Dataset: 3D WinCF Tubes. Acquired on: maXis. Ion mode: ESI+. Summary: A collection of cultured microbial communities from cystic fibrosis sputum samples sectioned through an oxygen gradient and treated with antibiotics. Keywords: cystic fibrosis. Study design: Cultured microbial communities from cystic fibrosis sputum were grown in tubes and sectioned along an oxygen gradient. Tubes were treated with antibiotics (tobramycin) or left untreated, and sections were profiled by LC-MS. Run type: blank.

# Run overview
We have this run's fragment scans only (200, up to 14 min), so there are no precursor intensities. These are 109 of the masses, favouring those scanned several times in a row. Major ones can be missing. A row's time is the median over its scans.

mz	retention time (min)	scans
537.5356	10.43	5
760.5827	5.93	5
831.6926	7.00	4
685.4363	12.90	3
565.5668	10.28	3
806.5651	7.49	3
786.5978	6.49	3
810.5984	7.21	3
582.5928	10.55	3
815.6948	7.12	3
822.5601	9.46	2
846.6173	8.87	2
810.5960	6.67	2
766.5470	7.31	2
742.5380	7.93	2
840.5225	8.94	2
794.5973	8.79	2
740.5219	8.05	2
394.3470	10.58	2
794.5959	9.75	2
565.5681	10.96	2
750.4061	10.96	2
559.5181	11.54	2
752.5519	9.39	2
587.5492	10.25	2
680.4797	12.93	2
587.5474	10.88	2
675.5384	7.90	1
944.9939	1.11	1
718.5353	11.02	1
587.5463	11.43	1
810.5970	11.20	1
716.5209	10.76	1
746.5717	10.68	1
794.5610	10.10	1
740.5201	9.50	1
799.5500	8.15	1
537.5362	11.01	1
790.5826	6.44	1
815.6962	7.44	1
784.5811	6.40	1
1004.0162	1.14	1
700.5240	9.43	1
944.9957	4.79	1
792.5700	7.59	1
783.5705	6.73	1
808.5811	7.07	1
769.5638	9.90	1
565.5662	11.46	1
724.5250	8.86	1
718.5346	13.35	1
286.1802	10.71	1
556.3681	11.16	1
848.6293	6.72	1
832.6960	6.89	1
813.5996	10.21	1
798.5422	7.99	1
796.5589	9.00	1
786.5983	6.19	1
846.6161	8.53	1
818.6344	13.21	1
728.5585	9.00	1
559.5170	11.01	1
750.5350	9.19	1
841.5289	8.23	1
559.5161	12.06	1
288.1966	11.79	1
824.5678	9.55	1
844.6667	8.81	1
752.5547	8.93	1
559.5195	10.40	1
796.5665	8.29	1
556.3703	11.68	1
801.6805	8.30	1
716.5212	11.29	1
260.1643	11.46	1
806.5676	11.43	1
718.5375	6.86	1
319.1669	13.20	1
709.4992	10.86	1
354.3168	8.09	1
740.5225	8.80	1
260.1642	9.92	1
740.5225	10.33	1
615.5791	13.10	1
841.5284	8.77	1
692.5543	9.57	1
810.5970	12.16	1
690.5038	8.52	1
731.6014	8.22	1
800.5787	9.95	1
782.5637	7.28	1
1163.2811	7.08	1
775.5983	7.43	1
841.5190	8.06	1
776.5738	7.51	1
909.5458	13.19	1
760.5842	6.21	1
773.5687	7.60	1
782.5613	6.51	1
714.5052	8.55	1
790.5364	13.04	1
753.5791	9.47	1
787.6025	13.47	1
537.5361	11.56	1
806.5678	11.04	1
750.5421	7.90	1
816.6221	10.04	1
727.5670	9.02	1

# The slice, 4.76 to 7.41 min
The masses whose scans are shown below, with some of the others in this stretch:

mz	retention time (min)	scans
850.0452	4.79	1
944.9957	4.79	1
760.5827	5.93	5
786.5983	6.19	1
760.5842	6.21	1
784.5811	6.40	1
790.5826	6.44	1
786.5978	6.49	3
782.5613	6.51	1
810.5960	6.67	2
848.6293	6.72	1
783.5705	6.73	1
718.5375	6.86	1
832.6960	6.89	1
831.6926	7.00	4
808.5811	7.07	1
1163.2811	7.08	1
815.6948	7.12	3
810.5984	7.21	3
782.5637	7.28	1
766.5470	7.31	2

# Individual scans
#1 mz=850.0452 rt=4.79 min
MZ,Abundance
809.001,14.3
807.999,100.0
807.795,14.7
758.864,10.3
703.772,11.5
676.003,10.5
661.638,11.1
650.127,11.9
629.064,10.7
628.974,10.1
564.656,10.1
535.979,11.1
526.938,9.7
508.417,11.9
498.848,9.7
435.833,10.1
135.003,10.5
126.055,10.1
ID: Precursor loses C3H6 to 807.999. Small ions: 126.055 C6H8NO2+. Formula: undetermined. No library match.

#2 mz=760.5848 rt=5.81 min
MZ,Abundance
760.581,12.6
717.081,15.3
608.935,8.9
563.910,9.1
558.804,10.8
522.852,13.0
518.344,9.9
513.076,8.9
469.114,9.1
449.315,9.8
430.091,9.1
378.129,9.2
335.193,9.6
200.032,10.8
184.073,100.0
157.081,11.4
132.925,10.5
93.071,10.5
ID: Fragments are those of a phosphatidylcholine. Mass fits PC 34:1, C42H82NO8P, as [M+H]+. Only the total of carbons and double bonds is known.

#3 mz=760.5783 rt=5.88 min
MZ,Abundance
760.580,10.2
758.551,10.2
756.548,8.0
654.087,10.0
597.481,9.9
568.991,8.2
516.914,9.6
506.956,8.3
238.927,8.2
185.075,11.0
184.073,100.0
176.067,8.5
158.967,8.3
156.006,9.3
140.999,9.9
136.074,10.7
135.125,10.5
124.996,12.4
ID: A weak lead: PC 34:1, C42H82NO8P, [M+H]+. Estimated probability 0.52.
Peak formulas, by exact mass: 136.074 C8H10NO+; 158.967 CH4O7P+; 760.580 C42H83NO8P+ precursor

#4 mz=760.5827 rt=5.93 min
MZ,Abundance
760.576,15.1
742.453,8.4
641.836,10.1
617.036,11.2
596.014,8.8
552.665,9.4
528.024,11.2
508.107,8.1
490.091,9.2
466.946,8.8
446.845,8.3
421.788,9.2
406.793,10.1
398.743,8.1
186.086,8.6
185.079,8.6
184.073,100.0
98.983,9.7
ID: PC 34:1, C42H82NO8P, [M+H]+; phosphatidylcholine by its class-specific fragments.
Peak formulas, by exact mass: 98.983 H4O4P+; 760.576 C42H83NO8P+ precursor

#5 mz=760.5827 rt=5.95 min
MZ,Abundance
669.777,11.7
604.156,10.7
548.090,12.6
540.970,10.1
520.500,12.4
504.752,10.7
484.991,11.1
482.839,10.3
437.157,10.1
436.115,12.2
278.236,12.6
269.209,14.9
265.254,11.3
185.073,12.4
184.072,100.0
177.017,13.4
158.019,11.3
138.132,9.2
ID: Fragments are those of a phosphatidylcholine. Mass fits PC 34:1, C42H82NO8P, as [M+H]+.
Peak formulas, by exact mass: 177.017 C9H5O4+; 265.254 C18H33O+; 269.209 C16H29O3+

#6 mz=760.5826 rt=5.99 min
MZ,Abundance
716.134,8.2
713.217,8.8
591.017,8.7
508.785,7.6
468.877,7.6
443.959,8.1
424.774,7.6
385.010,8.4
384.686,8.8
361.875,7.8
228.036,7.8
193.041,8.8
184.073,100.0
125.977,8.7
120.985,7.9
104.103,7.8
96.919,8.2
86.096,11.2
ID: Lipid: PC 34:1 (C42H82NO8P, [M+H]+). Only the total of carbons and double bonds is known.
Peak formulas, by exact mass: 86.096 C5H12N+

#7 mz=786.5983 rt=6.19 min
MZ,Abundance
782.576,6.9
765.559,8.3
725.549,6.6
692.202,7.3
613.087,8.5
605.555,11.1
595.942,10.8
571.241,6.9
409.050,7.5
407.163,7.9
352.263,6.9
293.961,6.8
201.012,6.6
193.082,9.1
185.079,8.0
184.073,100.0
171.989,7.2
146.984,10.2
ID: The ion is C44H85NO8P+. Estimated probability 0.94.
Peak formulas, by exact mass: 146.984 C4H4O4P+; 352.263 C24H34NO+; 725.549 C42H78O7P+ (loss of C2H7NO)

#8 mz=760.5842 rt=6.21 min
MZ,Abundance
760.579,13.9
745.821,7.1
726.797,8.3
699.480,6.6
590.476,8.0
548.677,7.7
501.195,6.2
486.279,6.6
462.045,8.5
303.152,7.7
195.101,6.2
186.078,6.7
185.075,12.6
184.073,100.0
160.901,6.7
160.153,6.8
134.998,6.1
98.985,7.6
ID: phosphatidylcholine; PC 34:1; C42H82NO8P; [M+H]+. Sum composition; the individual chains are not resolved.
Peak formulas, by exact mass: 98.985 H4O4P+; 195.101 C11H15O3+; 760.579 C42H83NO8P+ precursor

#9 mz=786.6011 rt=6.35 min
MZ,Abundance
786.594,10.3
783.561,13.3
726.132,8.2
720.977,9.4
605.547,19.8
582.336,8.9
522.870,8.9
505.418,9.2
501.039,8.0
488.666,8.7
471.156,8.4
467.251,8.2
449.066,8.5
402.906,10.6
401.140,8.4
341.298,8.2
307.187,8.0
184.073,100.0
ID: Fragments are those of a phosphatidylcholine. Mass fits PC 36:2, C44H84NO8P, as [M+H]+.
Peak formulas, by exact mass: 307.187 C18H27O4+; 605.547 C39H73O4+; 786.594 C44H85NO8P+ precursor

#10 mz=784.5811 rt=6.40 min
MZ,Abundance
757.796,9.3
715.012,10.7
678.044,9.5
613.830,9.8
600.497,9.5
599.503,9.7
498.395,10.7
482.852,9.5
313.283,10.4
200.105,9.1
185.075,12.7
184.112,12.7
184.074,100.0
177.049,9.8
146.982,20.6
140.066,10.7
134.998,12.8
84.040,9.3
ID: Likely the lipid PC 36:3 (C44H82NO8P, [M+H]+). Estimated probability 0.74.
Peak formulas, by exact mass: 184.112 C13H14N+; 599.503 C39H67O4+; 600.497 C38H66NO4+

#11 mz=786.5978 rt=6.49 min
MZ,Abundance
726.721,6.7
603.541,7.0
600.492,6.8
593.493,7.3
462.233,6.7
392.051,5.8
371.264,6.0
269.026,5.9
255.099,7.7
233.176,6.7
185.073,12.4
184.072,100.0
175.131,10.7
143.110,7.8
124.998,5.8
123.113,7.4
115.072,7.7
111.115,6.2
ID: Best ion formula, uncertain: C44H85NO8P+. Estimated probability 0.81.
Peak formulas, by exact mass: 124.998 C2H6O4P+; 175.131 C9H19O3+

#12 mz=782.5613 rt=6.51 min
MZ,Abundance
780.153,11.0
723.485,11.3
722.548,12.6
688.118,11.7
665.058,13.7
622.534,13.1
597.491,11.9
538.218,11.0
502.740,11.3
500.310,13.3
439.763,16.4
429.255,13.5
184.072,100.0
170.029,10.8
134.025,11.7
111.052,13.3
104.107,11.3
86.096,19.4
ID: Best ion formula, uncertain: C42H82NNaO8P+. Another ion of the same compound would help confirm this. Estimated probability 0.57.
Peak formulas, by exact mass: 86.096 C5H12N+; 104.107 C5H14NO+; 723.485 C39H73NaO8P+ (loss of C3H9N)

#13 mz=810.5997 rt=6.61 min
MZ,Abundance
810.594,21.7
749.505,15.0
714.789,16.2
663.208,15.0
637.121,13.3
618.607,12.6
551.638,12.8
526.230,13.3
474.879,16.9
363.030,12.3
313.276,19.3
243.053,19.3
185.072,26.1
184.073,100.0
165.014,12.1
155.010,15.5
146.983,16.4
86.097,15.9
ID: Ion C46H85NO8P+, likely [M+H]+ of C46H84NO8P; structure open. Estimated probability 0.74.
Peak formulas, by exact mass: 86.097 C5H12N+; 146.983 C4H4O4P+; 155.010 C3H8O5P+; 810.594 C46H85NO8P+ precursor

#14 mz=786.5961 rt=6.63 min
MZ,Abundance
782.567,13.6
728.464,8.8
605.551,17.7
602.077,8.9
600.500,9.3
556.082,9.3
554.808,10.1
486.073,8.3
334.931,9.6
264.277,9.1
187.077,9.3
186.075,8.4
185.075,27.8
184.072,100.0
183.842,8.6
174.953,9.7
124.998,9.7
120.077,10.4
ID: Best ion formula, uncertain: C44H85NO8P+. Estimated probability 0.83.
Peak formulas, by exact mass: 124.998 C2H6O4P+; 605.551 C39H73O4+

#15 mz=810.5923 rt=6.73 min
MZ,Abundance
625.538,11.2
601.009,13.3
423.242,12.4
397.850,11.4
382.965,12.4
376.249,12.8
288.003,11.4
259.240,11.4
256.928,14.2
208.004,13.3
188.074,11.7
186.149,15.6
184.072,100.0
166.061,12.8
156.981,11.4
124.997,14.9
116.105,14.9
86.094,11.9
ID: A weak lead: PC 38:4, C46H84NO8P, [M+H]+. This scan alone may not settle the call. Estimated probability 0.57.
Peak formulas, by exact mass: 166.061 C5H13NO3P+; 186.149 C10H20NO2+; 259.240 C19H31+; 376.249 C22H34NO4+

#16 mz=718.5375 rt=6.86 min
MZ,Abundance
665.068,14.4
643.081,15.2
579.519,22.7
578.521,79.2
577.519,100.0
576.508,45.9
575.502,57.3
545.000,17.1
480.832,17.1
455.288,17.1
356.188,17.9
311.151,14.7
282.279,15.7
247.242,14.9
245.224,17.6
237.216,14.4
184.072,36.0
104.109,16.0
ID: The ion is C39H77NO8P+. Estimated probability 0.97. Likely class: Glycerophospholipids.
Peak formulas, by exact mass: 245.224 C18H29+; 247.242 C18H31+; 282.279 C18H36NO+; 575.502 C37H67O4+; 576.508 C33H71NO4P+; 577.519 C37H69O4+; 578.521 C33H73NO4P+

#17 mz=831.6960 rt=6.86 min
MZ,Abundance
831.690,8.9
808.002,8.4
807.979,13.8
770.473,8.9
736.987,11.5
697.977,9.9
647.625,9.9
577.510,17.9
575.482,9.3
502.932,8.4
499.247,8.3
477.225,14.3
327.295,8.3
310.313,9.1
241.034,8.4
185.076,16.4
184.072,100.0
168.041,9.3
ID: Best ion formula, uncertain: C47H96N2O7P+. Estimated probability 0.71.
Peak formulas, by exact mass: 168.041 C4H11NO4P+; 831.690 C47H96N2O7P+ precursor

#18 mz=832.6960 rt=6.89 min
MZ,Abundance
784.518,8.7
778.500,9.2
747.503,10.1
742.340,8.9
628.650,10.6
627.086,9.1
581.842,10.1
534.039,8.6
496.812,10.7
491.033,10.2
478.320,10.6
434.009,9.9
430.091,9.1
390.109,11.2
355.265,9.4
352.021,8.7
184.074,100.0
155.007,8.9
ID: Best ion formula, uncertain: C47H96N2O7P+.

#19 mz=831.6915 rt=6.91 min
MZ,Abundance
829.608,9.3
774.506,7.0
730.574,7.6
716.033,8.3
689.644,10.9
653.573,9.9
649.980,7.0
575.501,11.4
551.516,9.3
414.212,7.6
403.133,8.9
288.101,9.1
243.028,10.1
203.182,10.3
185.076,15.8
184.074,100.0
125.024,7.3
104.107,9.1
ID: Best ion formula, uncertain: C47H96N2O7P+. This scan alone may not settle the call. Estimated probability 0.69.
Peak formulas, by exact mass: 104.107 C5H14NO+; 125.024 C6H5O3+; 730.574 C41H81NO7P+

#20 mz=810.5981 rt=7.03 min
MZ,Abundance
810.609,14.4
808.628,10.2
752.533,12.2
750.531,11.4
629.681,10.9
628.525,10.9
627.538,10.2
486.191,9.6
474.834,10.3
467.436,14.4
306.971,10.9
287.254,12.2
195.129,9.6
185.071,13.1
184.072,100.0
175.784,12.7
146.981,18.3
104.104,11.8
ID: Likely the lipid PC 38:4 (C46H84NO8P, [M+H]+). Estimated probability 0.74.

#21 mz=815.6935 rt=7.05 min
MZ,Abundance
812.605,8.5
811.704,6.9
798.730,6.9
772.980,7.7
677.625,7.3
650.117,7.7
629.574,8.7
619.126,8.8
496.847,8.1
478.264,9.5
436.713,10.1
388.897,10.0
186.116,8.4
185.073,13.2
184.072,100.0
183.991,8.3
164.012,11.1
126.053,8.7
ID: A weak lead: SM 42:1;O2, C47H95N2O6P, [M+H]+. Estimated probability 0.57.
Peak formulas, by exact mass: 126.053 C6H8NO2+; 677.625 C39H86N2O4P+

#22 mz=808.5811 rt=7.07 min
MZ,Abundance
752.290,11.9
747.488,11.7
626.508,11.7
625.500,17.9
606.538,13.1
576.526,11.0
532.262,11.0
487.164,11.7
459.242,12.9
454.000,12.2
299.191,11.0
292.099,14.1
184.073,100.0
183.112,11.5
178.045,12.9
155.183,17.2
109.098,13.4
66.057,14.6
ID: The ion is C44H84NNaO8P+. Another ion of the same compound would help confirm this. Estimated probability 0.98.

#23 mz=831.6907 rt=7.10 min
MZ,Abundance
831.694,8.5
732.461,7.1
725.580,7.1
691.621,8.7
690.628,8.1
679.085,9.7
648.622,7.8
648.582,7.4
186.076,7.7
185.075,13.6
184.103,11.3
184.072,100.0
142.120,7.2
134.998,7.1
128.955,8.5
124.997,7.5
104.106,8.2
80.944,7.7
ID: Best ion formula, uncertain: C47H96N2O7P+. Estimated probability 0.57.
Peak formulas, by exact mass: 104.106 C5H14NO+; 124.997 C4HN2O3+; 186.076 C8H12NO4+; 831.694 C47H96N2O7P+ precursor

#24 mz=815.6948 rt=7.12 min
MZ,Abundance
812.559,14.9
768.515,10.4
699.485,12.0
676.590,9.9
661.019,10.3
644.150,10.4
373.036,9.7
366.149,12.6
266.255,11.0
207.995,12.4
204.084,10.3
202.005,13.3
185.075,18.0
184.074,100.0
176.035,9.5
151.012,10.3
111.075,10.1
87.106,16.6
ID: Level 3: SM 42:1;O2 | C47H95N2O6P | [M+H]+.
Peak formulas, by exact mass: 176.035 C9H6NO3+

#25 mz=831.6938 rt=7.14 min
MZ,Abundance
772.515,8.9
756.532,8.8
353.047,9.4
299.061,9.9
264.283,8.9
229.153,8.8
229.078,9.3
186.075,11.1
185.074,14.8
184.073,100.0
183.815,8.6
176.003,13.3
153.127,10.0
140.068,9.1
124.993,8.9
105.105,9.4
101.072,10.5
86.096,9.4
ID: Best ion formula, uncertain: C47H96N2O7P+.
Peak formulas, by exact mass: 86.096 C5H12N+; 153.127 C10H17O+; 229.153 C11H21N2O3+

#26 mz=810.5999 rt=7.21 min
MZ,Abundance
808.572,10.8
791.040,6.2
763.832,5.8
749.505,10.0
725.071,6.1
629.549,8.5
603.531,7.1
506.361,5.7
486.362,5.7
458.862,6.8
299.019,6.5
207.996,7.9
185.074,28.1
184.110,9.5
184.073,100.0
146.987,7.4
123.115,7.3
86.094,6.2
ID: Likely the lipid PC 38:4 (C46H84NO8P, [M+H]+). Estimated probability 0.83.
Peak formulas, by exact mass: 123.115 C9H15+; 506.361 C26H53NO6P+; 603.531 C39H71O4+; 629.549 C41H73O4+

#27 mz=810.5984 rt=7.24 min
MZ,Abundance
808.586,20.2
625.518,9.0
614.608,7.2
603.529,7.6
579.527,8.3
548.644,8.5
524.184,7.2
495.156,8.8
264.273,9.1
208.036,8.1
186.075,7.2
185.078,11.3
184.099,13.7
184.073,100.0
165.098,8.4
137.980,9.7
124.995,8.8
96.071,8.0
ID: Ion C46H85NO8P+, likely [M+H]+ of C46H84NO8P; structure open. Estimated probability 0.95. Likely class: Glycerophospholipids.
Peak formulas, by exact mass: 208.036 C6H11NO5P+; 614.608 C38H80NO4+

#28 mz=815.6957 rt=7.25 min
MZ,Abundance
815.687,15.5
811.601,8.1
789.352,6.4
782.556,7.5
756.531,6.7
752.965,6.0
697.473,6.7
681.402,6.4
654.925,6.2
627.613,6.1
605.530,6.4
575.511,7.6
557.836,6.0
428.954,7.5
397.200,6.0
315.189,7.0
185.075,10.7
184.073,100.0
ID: [M+H]+ of SM 42:1;O2, C47H95N2O6P (rule-based lipid annotation). Sum composition; the individual chains are not resolved.
Peak formulas, by exact mass: 575.511 C34H72O4P+; 605.530 C35H74O5P+

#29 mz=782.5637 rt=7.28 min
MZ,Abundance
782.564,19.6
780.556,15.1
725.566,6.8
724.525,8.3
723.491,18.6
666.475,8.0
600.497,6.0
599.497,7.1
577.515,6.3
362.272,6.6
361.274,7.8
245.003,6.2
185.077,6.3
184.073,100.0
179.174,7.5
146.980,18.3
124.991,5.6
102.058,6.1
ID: Best ion formula, uncertain: C42H82NNaO8P+. Estimated probability 0.85.
Peak formulas, by exact mass: 361.274 C23H37O3+; 600.497 C36H67NNaO4+; 723.491 C39H73NaO8P+ (loss of C3H9N); 782.564 C42H82NNaO8P+ precursor

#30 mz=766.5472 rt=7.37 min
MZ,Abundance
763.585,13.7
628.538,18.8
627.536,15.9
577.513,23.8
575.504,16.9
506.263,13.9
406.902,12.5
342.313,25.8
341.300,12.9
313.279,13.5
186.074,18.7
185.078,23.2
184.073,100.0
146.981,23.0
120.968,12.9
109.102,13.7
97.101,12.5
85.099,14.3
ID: Small ions: 109.102 C8H13+, 97.101 C7H13+. Formula: undetermined. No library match.

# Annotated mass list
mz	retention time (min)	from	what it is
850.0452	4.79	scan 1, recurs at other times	unknown (perhaps background, or a peak's tail)
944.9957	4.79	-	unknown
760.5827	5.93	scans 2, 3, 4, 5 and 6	PC 34:1, C42H82NO8P [M+H]+
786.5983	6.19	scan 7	C44H85NO8P+
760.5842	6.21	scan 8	PC 34:1, C42H82NO8P [M+H]+
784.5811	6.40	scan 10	likely PC 36:3, C44H82NO8P [M+H]+
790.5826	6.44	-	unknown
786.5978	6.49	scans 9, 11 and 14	PC 36:2, C44H84NO8P [M+H]+
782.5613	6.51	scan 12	tentatively C42H82NNaO8P+
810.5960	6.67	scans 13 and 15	tentatively PC 38:4, C46H84NO8P [M+H]+
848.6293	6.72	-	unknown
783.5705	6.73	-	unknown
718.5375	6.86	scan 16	C39H77NO8P+
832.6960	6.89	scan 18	perhaps an isotope peak of C47H96N2O7P+
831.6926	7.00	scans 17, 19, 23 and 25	tentatively C47H96N2O7P+
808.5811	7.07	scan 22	probably C44H84NNaO8P+
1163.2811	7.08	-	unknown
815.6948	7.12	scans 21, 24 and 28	SM 42:1;O2, C47H95N2O6P [M+H]+
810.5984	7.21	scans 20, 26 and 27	likely PC 38:4, C46H84NO8P [M+H]+
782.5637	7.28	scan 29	tentatively C42H82NNaO8P+
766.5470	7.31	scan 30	unknown